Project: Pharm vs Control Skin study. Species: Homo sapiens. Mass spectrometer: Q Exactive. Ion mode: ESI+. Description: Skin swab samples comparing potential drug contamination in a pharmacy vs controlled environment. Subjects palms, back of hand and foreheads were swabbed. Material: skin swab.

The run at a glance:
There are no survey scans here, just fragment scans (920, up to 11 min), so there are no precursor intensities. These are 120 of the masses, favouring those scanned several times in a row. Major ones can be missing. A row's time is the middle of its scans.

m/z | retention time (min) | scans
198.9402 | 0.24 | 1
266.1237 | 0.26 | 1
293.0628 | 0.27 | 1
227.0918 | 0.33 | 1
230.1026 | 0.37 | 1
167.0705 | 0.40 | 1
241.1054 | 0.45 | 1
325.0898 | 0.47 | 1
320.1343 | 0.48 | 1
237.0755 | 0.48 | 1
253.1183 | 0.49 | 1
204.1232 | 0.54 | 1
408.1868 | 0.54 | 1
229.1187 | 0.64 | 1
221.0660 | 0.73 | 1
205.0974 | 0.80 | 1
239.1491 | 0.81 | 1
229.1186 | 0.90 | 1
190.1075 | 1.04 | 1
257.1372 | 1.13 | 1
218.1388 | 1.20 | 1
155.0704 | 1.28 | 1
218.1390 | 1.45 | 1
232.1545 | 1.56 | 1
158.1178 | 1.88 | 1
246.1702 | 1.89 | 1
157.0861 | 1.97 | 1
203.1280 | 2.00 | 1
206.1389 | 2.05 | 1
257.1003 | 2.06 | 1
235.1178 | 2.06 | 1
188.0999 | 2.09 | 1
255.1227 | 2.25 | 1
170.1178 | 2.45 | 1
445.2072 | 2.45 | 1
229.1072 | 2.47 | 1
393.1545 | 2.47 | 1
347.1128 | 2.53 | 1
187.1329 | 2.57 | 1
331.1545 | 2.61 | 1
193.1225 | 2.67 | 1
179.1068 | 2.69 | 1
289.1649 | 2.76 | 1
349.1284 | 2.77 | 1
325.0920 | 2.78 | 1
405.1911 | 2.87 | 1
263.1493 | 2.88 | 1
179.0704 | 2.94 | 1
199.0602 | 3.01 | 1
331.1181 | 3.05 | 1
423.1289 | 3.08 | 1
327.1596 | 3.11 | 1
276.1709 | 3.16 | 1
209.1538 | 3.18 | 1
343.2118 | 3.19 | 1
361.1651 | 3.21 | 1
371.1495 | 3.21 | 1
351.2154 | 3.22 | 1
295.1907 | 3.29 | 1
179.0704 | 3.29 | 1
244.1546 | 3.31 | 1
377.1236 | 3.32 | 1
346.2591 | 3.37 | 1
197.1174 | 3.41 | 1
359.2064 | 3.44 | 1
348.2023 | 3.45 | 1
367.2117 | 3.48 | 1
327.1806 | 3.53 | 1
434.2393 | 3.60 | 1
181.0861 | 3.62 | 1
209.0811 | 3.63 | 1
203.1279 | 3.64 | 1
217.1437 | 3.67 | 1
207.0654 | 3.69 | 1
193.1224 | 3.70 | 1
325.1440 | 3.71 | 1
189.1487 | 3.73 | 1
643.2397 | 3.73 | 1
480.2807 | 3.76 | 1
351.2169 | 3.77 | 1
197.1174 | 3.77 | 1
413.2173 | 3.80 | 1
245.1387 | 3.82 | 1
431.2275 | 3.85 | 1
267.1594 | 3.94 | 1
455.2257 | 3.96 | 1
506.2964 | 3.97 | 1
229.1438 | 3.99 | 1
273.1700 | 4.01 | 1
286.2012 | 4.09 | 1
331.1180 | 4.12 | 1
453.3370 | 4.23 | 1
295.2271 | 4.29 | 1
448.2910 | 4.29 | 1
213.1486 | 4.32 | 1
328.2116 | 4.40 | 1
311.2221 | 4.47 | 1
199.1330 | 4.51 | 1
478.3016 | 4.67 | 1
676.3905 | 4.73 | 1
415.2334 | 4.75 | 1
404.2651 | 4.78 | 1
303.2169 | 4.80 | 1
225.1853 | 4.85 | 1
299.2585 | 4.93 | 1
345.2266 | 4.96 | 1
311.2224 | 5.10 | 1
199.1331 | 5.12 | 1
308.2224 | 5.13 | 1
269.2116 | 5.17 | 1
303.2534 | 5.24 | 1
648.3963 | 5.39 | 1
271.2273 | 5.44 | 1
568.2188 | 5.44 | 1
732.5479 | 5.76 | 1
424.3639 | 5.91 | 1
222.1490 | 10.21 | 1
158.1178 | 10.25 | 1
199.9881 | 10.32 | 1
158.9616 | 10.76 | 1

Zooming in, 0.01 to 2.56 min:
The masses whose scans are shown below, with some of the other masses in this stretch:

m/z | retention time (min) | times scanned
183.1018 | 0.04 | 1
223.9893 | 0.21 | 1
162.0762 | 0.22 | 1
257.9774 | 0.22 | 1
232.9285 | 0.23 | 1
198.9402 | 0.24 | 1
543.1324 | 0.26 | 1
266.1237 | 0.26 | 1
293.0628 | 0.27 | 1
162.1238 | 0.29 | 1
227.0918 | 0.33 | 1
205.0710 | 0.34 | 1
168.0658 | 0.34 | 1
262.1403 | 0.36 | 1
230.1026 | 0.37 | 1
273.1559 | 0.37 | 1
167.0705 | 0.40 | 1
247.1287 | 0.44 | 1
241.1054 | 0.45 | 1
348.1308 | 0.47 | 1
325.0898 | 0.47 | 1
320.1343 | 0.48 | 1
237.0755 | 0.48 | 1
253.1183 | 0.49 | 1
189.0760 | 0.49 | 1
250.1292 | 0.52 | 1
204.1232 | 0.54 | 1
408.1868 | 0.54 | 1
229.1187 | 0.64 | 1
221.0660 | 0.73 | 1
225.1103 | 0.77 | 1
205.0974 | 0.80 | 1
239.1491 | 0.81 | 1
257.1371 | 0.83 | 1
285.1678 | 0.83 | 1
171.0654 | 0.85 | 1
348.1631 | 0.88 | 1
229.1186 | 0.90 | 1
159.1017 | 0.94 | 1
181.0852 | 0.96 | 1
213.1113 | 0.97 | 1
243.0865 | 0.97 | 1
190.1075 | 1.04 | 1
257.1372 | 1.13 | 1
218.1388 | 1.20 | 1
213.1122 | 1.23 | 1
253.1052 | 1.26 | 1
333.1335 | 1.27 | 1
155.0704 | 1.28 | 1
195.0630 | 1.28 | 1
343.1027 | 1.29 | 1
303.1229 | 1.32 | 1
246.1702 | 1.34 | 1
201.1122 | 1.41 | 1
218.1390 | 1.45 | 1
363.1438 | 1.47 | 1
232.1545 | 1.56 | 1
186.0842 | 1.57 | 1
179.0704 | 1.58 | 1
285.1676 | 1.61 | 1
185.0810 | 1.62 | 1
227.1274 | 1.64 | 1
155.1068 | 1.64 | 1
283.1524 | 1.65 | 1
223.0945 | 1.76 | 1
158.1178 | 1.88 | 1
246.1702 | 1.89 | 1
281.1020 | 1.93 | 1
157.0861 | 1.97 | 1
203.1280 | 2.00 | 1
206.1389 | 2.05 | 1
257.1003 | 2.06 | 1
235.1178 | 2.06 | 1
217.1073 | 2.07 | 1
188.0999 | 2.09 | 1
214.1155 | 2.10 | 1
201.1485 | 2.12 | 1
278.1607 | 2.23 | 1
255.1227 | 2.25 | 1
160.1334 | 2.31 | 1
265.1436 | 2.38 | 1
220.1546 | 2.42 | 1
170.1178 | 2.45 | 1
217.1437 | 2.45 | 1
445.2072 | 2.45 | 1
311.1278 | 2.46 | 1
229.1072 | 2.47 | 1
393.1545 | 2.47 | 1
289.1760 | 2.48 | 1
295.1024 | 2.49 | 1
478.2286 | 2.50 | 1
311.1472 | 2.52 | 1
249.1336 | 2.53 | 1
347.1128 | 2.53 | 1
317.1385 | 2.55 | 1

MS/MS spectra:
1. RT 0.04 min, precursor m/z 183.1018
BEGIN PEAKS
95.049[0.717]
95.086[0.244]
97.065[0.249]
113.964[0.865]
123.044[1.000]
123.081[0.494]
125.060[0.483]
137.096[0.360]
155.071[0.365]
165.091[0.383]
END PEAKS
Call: Ion C10H15O3+, likely [M+H]+ of C10H14O3; structure open. Estimated probability 0.80.
Annotated peaks:
- 165.091 = C10H13O2+ (loss of H2O)
- 155.071 = C8H11O3+ (loss of C2H4)
- 137.096 = C9H13O+ (loss of CH2O2)
- 125.060 = C7H9O2+ (loss of C3H6O)
- 123.044 = C7H7O2+ (loss of C3H8O)
- 97.065 = C6H9O+ (loss of C4H6O2)
- 95.086 = C7H11+ (loss of C3H4O3)
- 95.049 = C6H7O+ (loss of C4H8O2)

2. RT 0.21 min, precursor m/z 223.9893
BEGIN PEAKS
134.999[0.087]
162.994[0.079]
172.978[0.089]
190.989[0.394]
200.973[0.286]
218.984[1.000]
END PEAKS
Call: Reads as metal adduct ion. Estimated probability 0.58.

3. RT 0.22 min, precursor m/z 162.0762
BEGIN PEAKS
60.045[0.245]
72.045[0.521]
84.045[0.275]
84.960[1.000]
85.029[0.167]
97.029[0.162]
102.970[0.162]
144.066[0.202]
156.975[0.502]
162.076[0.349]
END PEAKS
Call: The ion is C6H12NO4+.

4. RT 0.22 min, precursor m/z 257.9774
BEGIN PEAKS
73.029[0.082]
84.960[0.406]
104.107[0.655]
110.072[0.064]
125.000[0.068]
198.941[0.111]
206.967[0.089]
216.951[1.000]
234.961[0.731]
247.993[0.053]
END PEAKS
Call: Reads as inorganic or metal-containing ion. A better scan would help confirm this. Estimated probability 0.78.

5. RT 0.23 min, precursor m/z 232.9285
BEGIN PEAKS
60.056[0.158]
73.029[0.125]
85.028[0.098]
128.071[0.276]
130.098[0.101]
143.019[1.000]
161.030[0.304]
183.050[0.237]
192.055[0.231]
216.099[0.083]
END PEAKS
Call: Best ion formula, uncertain: C4H3NaO6PS+. This ion alone may not settle the call. Much of the strong signal is not assigned to this ion.

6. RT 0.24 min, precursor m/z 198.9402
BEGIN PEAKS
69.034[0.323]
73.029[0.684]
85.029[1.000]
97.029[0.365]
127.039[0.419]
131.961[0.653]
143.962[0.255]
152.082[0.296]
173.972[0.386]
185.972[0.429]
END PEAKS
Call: Reads as inorganic or metal-containing ion. A better scan would help confirm this. Estimated probability 0.78.

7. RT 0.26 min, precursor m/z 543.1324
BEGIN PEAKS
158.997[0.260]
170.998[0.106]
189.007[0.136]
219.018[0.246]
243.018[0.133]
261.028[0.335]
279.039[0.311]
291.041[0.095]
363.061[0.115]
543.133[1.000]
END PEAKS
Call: Ranked ion formulas (unconfirmed): C26H22F3N4O4S+ 0.14.

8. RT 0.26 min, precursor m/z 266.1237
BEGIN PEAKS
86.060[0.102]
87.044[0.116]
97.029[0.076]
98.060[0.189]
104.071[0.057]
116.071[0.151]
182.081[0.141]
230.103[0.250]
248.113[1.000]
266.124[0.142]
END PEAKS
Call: Ion C10H20NO7+, likely [M+H]+ of C10H19NO7; structure open. Estimated probability 0.99.
Annotated peaks:
- 266.124 = precursor
- 248.113 = C10H18NO6+ (loss of H2O)
- 230.103 = C10H16NO5+ (loss of 2 H2O)
- 182.081 = C9H12NO3+
- 116.071 = C5H10NO2+
- 104.071 = C4H10NO2+
- 98.060 = C5H8NO+
- 97.029 = C5H5O2+
- 87.044 = C4H7O2+
- 86.060 = C4H8NO+
Ranked candidates for C10H19NO7 [M+H]+:
- 1-[(3-carboxypropyl)amino]-1-deoxy-fructofuranose, O=C(O)CCCNCC1(O)OC(CO)C(O)C1O (30%)
- O=C(O)CCCNCC1(O)OCC(O)C(O)C1O (9%)
- O=C(O)CCCNC1C(O)OC(CO)C(O)C1O (6%)
- O=C(O)CCCNCC(=O)C(O)C(O)C(O)CO (4%)
- O=C(O)CCCNCC1OC(O)(CO)C(O)C1O (3%)
- other (48%)

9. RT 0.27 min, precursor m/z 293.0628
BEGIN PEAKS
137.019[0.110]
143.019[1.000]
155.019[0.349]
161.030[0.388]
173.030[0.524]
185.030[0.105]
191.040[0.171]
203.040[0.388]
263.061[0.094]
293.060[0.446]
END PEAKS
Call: Unknown.

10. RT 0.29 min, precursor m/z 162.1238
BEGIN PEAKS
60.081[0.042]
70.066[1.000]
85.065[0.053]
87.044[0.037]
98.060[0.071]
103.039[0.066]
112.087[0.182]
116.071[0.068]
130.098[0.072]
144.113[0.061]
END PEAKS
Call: Ion C6H16N3O2+, likely [M+H]+ of C6H15N3O2; structure open. Estimated probability 0.85.
Annotated peaks:
- 144.113 = C6H14N3O+ (loss of H2O)
- 130.098 = C5H12N3O+ (loss of CH4O)
- 116.071 = C5H10NO2+ (loss of CH6N2)
- 112.087 = C5H10N3+
- 98.060 = C5H8NO+
- 85.065 = C5H9O+ (loss of CH7N3O)
- 70.066 = C4H8N+ (loss of C2H8N2O2)
- 60.081 = C3H10N+

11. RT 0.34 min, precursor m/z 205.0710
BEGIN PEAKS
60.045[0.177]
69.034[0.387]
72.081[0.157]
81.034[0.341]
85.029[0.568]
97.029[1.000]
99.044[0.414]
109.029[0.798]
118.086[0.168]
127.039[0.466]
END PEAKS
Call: The ion is C8H13O6+. Estimated probability 1.00.
Annotated peaks:
- 127.039 = C6H7O3+ (loss of C2H6O3)
- 109.029 = C6H5O2+
- 99.044 = C5H7O2+
- 97.029 = C5H5O2+
- 85.029 = C4H5O2+
- 81.034 = C5H5O+
- 69.034 = C4H5O+

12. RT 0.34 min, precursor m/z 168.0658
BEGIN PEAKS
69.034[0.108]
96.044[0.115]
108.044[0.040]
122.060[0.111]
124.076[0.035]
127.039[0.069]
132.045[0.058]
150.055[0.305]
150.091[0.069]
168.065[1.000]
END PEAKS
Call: The ion is C8H10NO3+. Estimated probability 1.00.
Annotated peaks:
- 168.065 = precursor
- 150.055 = C8H8NO2+ (loss of H2O)
- 132.045 = C8H6NO+ (loss of 2 H2O)
- 127.039 = C6H7O3+ (loss of C2H3N)
- 124.076 = C7H10NO+ (loss of CO2)
- 122.060 = C7H8NO+ (loss of CH2O2)
- 108.044 = C6H6NO+ (loss of C2H4O2)
- 96.044 = C5H6NO+ (loss of C3H4O2)
- 69.034 = C4H5O+ (loss of C4H5NO2)

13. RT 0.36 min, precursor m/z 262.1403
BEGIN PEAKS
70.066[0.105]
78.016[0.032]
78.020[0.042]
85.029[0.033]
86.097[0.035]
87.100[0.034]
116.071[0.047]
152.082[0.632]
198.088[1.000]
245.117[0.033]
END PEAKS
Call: Best ion formula, uncertain: C10H20N3O5+. This ion alone may not settle the call. Estimated probability 0.65.
Annotated peaks:
- 198.088 = C8H12N3O3+
- 152.082 = C7H10N3O+
- 116.071 = C5H10NO2+
- 78.020 = CH4NO3+
- 70.066 = C4H8N+

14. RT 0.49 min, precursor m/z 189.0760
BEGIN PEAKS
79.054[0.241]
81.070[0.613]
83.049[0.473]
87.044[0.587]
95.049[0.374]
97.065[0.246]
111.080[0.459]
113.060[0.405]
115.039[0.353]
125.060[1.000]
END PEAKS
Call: Formula only (level 4): ion C8H13O5+; adduct uncertain.
Annotated peaks:
- 125.060 = C7H9O2+ (loss of CH2O2 + H2O)
- 115.039 = C5H7O3+ (loss of C3H6O2)
- 113.060 = C6H9O2+ (loss of C2H4O3)
- 111.080 = C7H11O+ (loss of CH2O4)
- 97.065 = C6H9O+ (loss of C2H4O4)
- 95.049 = C6H7O+ (loss of C2H6O4)
- 87.044 = C4H7O2+
- 83.049 = C5H7O+
- 81.070 = C6H9+
- 79.054 = C6H7+

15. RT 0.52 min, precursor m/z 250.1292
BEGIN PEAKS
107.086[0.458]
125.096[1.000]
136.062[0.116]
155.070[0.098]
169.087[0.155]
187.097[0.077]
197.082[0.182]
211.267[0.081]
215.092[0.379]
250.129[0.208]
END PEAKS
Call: Ion C10H20NO6+, likely [M+NH4]+ of C10H16O6; structure open. Estimated probability 0.95.
Annotated peaks:
- 250.129 = precursor
- 215.092 = C10H15O5+ (loss of H2O + NH3)
- 197.082 = C10H13O4+ (loss of 2 H2O + NH3)
- 187.097 = C9H15O4+ (loss of CH5NO2)
- 169.087 = C9H13O3+
- 155.070 = C8H11O3+
- 107.086 = C8H11+

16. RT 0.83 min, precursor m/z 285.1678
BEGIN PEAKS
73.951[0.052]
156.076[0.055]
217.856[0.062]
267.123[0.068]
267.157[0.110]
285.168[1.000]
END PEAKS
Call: Best ion formula, uncertain: C13H26NaO5+. A better scan would help confirm this.

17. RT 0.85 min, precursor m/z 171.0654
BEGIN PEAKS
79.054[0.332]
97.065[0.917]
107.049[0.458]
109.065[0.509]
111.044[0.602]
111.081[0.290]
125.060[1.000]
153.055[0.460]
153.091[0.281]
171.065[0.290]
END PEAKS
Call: Ion C8H11O4+, likely [M+H]+ of C8H10O4; structure open. Estimated probability 0.77.
Annotated peaks:
- 171.065 = precursor
- 153.055 = C8H9O3+ (loss of H2O)
- 125.060 = C7H9O2+ (loss of CH2O2)
- 111.044 = C6H7O2+ (loss of C2H4O2)
- 109.065 = C7H9O+ (loss of CH2O3)
- 107.049 = C7H7O+ (loss of CH2O2 + H2O)
- 97.065 = C6H9O+ (loss of C2H2O3)
- 79.054 = C6H7+ (loss of C2H4O4)
Ranked candidates for C8H10O4 [M+H]+:
- 3,4-dihydroxyphenylglycol, OCC(O)c1ccc(O)c(O)c1 (7%)
- 1,6-dihydroxy-2-methylcyclohexa-2,4-dienecarboxylic acid, CC1=CC=CC(O)C1(O)C(=O)O (3%)
- other (90%)

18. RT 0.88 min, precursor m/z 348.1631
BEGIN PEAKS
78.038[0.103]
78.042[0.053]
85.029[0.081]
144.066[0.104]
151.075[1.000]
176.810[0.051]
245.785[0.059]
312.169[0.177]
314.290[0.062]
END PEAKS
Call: Ranked ion formulas (unconfirmed): C19H26NO3S+ 0.60. The first would be C19H25NO3S as [M+H]+. Under C19H26NO3S+: peaks explained: 151.075 C9H11O2+, 144.066 C6H10NO3+, 85.029 C4H5O2+.

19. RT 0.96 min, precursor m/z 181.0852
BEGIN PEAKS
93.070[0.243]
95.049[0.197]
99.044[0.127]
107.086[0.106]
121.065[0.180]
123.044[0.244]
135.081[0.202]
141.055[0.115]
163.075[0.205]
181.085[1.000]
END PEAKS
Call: Neutral losses: H2O to 163.075, C2H4O2 to 121.065, C2H2O3 to 107.086. Low-mass fragments fit 141.055 C7H9O3+, 123.044 C7H7O2+, 121.065 C8H9O+, 107.086 C8H11+, 99.044 C5H7O2+, 95.049 C6H7O+, 93.070 C7H9+.

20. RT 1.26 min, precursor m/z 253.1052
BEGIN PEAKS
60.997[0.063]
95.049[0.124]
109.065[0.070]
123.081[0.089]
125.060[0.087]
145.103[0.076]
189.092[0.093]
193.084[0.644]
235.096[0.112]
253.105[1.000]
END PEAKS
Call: Ion C11H18NaO5+, likely [M+Na]+ of C11H18O5; structure open. Estimated probability 0.70.
Annotated peaks:
- 253.105 = precursor
- 193.084 = C9H14NaO3+ (loss of C2H4O2)
- 125.060 = C7H9O2+
- 109.065 = C7H9O+
- 95.049 = C6H7O+

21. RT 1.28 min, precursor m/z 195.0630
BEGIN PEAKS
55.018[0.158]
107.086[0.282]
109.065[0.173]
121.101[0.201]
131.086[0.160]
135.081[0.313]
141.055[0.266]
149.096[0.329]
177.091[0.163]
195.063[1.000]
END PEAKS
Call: Best ion formula, uncertain: C8H12NaO4+.

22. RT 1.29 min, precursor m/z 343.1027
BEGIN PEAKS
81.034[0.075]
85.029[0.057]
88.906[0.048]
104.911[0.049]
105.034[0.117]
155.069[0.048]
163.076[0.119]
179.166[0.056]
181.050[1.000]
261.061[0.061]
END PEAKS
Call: Likely COc1cc(C(=O)OCC2OC(O)C(O)C(O)C2O)cc(OC)c1O or a close isomer (C15H20O10, [M+H-H2O]+). Estimated probability 0.71.
Annotated peaks:
- 261.061 = C10H13O8+ (loss of C5H6O)
- 181.050 = C9H9O4+
- 163.076 = C10H11O2+
- 105.034 = C7H5O+
- 85.029 = C4H5O2+
- 81.034 = C5H5O+

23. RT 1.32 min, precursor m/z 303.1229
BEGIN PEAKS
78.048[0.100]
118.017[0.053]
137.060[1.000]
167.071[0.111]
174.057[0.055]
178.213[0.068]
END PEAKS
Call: Best ion formula, uncertain: C17H19O5+. Estimated probability 0.85.
Annotated peaks:
- 167.071 = C9H11O3+
- 137.060 = C8H9O2+

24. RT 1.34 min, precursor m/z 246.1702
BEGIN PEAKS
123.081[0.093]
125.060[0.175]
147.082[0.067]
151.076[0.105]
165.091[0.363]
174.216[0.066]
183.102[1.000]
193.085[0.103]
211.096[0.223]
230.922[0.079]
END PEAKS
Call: Ion C12H24NO4+, likely [M+NH4]+ of C12H20O4; structure open. A better scan would help confirm this. Estimated probability 0.88.
Annotated peaks:
- 183.102 = C10H15O3+
- 165.091 = C10H13O2+
- 151.076 = C9H11O2+
- 125.060 = C7H9O2+

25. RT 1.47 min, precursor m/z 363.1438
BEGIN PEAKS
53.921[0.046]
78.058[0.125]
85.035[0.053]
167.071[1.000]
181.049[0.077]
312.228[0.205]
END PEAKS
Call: Best ion formula, uncertain: C19H23O7+. Estimated probability 0.81.
Annotated peaks:
- 181.049 = C9H9O4+
- 167.071 = C9H11O3+

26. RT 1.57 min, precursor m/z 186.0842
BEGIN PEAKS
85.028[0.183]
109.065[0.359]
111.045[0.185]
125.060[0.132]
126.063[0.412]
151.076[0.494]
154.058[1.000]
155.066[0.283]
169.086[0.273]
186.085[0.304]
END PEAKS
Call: The ion is C9H13O4+. The selected precursor is its M+1 isotope peak.

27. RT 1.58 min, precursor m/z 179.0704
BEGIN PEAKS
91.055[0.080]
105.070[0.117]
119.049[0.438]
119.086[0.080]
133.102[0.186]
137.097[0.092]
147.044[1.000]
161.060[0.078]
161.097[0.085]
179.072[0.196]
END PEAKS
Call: Tentatively Methyl 4-hydroxycinnamate, COC(=O)C=Cc1ccc(O)cc1 or a related isomer (C10H10O3, [M+H]+). Estimated probability 0.53.
Annotated peaks:
- 179.072 = precursor
- 161.060 = C10H9O2+ (loss of H2O)
- 147.044 = C9H7O2+ (loss of CH4O)
- 119.049 = C8H7O+ (loss of C2H4O2)
- 105.070 = C8H9+ (loss of C2H2O3)
- 91.055 = C7H7+ (loss of C3H4O3)
Ranked candidates for C10H10O3 [M+H]+:
- Methyl 4-hydroxycinnamate, COC(=O)C=Cc1ccc(O)cc1 (39%)
- Coniferyl aldehyde, COc1cc(C=CC=O)ccc1O (7%)
- other (54%)

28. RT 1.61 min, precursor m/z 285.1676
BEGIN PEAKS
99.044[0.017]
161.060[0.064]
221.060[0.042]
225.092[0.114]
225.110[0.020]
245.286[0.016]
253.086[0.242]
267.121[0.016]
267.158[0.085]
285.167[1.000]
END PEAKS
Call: Neutral losses: H2O to 267.158. Low-mass fragments fit 99.044 C5H7O2+.

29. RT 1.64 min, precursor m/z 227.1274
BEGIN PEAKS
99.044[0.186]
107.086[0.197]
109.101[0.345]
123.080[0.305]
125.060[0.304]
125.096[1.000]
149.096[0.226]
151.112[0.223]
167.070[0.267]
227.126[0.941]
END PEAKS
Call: Ranked ion formulas (unconfirmed): C12H19O4+ 0.87. The first would be C12H18O4 as [M+H]+. Under C12H19O4+: fragments: 167.070 C9H11O3+, 151.112 C10H15O+, 149.096 C10H13O+, 125.060 C7H9O2+, 109.101 C8H13+, 107.086 C8H11+, 99.044 C5H7O2+. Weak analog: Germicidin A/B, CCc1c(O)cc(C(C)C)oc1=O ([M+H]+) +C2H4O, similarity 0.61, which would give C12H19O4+.

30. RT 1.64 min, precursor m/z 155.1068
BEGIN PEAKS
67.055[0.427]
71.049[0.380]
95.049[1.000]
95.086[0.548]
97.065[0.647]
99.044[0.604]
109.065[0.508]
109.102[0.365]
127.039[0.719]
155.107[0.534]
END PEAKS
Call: Ion C9H15O2+, likely [M+H]+ of C9H14O2; structure open. Estimated probability 0.83.
Annotated peaks:
- 155.107 = precursor
- 109.102 = C8H13+ (loss of CH2O2)
- 109.065 = C7H9O+ (loss of C2H6O)
- 99.044 = C5H7O2+ (loss of C4H8)
- 97.065 = C6H9O+ (loss of C3H6O)
- 95.086 = C7H11+ (loss of C2H4O2)
- 95.049 = C6H7O+ (loss of C3H8O)
- 71.049 = C4H7O+ (loss of C5H8O)
- 67.055 = C5H7+ (loss of C4H8O2)

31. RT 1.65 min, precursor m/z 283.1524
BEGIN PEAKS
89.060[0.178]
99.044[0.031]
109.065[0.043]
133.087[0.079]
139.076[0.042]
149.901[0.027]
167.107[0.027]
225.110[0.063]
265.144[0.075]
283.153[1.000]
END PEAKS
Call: Ion C13H24NaO5+, likely [M+Na]+ of C13H24O5; structure open. Estimated probability 0.71.
Annotated peaks:
- 283.153 = precursor
- 225.110 = C10H18NaO4+ (loss of C3H6O)
- 167.107 = C10H15O2+
- 139.076 = C8H11O2+
- 133.087 = C6H13O3+
- 109.065 = C7H9O+
- 99.044 = C5H7O2+
- 89.060 = C4H9O2+

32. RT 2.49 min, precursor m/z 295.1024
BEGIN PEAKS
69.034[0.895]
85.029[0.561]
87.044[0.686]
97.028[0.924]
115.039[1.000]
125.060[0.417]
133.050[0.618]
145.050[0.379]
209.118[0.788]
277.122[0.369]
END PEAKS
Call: Ion C11H19O9+; neutral C11H18O9, RDBE 3; structure open.
Annotated peaks:
- 145.050 = C6H9O4+
- 133.050 = C5H9O4+
- 125.060 = C7H9O2+
- 115.039 = C5H7O3+
- 97.028 = C5H5O2+
- 87.044 = C4H7O2+
- 85.029 = C4H5O2+
- 69.034 = C4H5O+

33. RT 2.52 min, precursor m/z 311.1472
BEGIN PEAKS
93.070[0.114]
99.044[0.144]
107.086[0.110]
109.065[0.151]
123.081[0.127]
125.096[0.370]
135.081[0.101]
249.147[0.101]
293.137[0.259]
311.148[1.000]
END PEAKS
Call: Ion C14H24NaO6+, likely [M+Na]+ of C14H24O6; structure open. Estimated probability 0.90.
Annotated peaks:
- 311.148 = precursor
- 293.137 = C14H22NaO5+ (loss of H2O)
- 249.147 = C13H22NaO3+ (loss of CH2O3)
- 109.065 = C7H9O+
- 107.086 = C8H11+
- 99.044 = C5H7O2+
- 93.070 = C7H9+

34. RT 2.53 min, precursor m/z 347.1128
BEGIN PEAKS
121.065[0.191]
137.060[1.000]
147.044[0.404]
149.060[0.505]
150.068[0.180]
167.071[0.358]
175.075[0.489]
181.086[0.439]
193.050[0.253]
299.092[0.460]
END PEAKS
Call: The ion is C18H19O7+. Estimated probability 1.00.
Annotated peaks:
- 299.092 = C17H15O5+ (loss of CH4O2)
- 193.050 = C10H9O4+
- 181.086 = C10H13O3+
- 175.075 = C11H11O2+
- 167.071 = C9H11O3+
- 150.068 = C9H10O2+•
- 149.060 = C9H9O2+
- 147.044 = C9H7O2+
- 137.060 = C8H9O2+
- 121.065 = C8H9O+
Ranked candidates for C18H20O8 [M+H-H2O]+:
- guaiacylglycerol-beta-vanillic acid ether, COc1cc(C(O)C(CO)Oc2ccc(C(=O)O)cc2OC)ccc1O (10%)
- other (90%)

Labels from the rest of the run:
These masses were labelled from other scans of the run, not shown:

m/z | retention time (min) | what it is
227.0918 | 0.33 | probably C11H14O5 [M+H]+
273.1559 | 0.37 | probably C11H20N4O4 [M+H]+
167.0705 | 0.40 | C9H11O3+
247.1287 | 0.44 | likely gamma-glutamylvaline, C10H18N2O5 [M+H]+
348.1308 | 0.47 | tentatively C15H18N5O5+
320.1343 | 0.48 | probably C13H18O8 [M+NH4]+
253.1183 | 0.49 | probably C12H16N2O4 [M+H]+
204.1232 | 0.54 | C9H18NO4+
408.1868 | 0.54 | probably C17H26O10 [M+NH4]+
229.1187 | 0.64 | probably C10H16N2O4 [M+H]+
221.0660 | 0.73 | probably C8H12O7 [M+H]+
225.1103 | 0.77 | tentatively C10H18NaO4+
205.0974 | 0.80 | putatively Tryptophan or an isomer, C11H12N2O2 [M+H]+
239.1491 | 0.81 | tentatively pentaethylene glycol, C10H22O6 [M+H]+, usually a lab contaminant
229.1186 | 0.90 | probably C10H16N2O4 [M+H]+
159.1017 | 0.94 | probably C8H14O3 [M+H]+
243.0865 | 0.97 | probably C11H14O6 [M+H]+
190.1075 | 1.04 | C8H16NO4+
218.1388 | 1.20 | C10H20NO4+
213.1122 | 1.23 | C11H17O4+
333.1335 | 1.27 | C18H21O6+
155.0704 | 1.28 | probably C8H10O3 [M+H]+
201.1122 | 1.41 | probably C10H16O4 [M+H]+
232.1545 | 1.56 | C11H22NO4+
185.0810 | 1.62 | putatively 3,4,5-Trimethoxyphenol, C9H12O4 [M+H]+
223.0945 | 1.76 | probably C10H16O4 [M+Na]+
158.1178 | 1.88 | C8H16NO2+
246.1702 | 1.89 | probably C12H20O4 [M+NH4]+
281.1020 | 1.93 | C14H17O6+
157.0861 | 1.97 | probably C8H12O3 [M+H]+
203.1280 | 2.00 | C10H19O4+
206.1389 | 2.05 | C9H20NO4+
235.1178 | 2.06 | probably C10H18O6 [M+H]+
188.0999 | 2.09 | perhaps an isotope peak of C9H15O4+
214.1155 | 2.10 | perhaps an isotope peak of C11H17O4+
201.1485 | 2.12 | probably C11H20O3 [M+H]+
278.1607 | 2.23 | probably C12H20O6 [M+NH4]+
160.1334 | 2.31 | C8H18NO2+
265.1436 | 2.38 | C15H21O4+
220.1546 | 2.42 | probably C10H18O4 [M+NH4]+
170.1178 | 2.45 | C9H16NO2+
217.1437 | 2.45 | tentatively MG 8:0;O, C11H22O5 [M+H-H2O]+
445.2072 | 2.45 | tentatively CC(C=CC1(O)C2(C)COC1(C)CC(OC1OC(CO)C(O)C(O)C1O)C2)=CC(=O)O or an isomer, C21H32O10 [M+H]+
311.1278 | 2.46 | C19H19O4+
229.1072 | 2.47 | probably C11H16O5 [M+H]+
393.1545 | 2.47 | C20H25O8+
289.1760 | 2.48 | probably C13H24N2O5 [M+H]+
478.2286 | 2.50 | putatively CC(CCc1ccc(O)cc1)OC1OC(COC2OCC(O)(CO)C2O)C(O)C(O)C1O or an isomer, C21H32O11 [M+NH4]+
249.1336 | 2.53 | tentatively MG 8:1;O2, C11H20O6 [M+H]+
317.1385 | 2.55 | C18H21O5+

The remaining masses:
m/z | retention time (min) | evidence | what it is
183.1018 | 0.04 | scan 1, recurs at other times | probably C10H14O3 [M+H]+ (perhaps background, or a peak's tail)
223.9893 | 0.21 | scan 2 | probably a metal adduct ion
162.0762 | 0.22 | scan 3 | probably C6H12NO4+
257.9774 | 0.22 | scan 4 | probably an inorganic or metal-containing ion
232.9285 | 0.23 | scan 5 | tentatively C4H3NaO6PS+ (the spectrum may be mixed)
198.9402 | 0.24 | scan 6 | probably an inorganic or metal-containing ion
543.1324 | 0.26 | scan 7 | unknown
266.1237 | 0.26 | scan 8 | probably C10H19NO7 [M+H]+
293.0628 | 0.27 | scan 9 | unknown
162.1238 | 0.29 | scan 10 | probably C6H15N3O2 [M+H]+
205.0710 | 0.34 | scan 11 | C8H13O6+
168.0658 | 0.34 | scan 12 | C8H10NO3+
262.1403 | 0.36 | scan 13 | tentatively C10H20N3O5+
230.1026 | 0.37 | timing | probably [M+H-NH3]+ of the molecule that gives 247.1287 (likely gamma-glutamylvaline)
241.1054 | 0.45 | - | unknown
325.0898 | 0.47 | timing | probably [M+Na]+ of the molecule that gives 320.1343 (C13H18O8)
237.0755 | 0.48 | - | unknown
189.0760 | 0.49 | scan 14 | C8H13O5+
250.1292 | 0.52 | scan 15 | probably C10H16O6 [M+NH4]+
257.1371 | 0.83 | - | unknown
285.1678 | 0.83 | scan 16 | tentatively C13H26NaO5+
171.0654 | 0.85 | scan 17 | probably C8H10O4 [M+H]+
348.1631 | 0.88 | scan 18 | unknown
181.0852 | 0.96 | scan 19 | unknown
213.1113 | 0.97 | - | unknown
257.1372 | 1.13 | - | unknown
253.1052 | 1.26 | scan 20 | probably C11H18O5 [M+Na]+
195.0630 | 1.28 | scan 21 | tentatively C8H12NaO4+
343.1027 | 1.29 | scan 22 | likely COc1cc(C(=O)OCC2OC(O)C(O)C(O)C2O)cc(OC)c1O or an isomer, C15H20O10 [M+H-H2O]+
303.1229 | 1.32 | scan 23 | tentatively C17H19O5+
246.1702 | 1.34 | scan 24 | probably C12H20O4 [M+NH4]+
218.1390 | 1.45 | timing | probably [M+NH4]+ of the molecule that gives 201.1122 (C10H16O4)
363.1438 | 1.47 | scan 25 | tentatively C19H23O7+
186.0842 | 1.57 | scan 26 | perhaps an isotope peak of C9H13O4+
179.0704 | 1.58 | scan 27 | tentatively Methyl 4-hydroxycinnamate or an isomer, C10H10O3 [M+H]+
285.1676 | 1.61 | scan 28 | unknown
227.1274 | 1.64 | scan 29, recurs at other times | unknown (perhaps background, or a peak's tail)
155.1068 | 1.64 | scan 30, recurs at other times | probably C9H14O2 [M+H]+ (perhaps background, or a peak's tail)
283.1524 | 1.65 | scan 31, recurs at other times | probably C13H24O5 [M+Na]+ (perhaps background, or a peak's tail)
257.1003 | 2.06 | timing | probably [M+Na]+ of the molecule that gives 235.1178 (C10H18O6)
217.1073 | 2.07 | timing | probably [M+H-H2O]+ of the molecule that gives 235.1178 (C10H18O6)
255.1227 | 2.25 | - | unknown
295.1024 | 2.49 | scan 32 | C11H19O9+
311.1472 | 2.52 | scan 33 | probably C14H24O6 [M+Na]+
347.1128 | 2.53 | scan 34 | C18H19O7+

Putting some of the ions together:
- At 0.44 min, 2 masses probably come from one molecule, likely gamma-glutamylvaline (C10H18N2O5): 247.1287 [M+H]+ and 230.1026 [M+H-NH3]+.
- At 0.48 min, 2 masses probably come from one molecule, C13H18O8: 320.1343 [M+NH4]+ and 325.0898 [M+Na]+.
- At 1.41 min, 2 masses probably come from one molecule, C10H16O4: 201.1122 [M+H]+ and 218.1390 [M+NH4]+.
- At 2.06 min, 3 masses probably come from one molecule, C10H18O6: 235.1178 [M+H]+, 257.1003 [M+Na]+ and 217.1073 [M+H-H2O]+.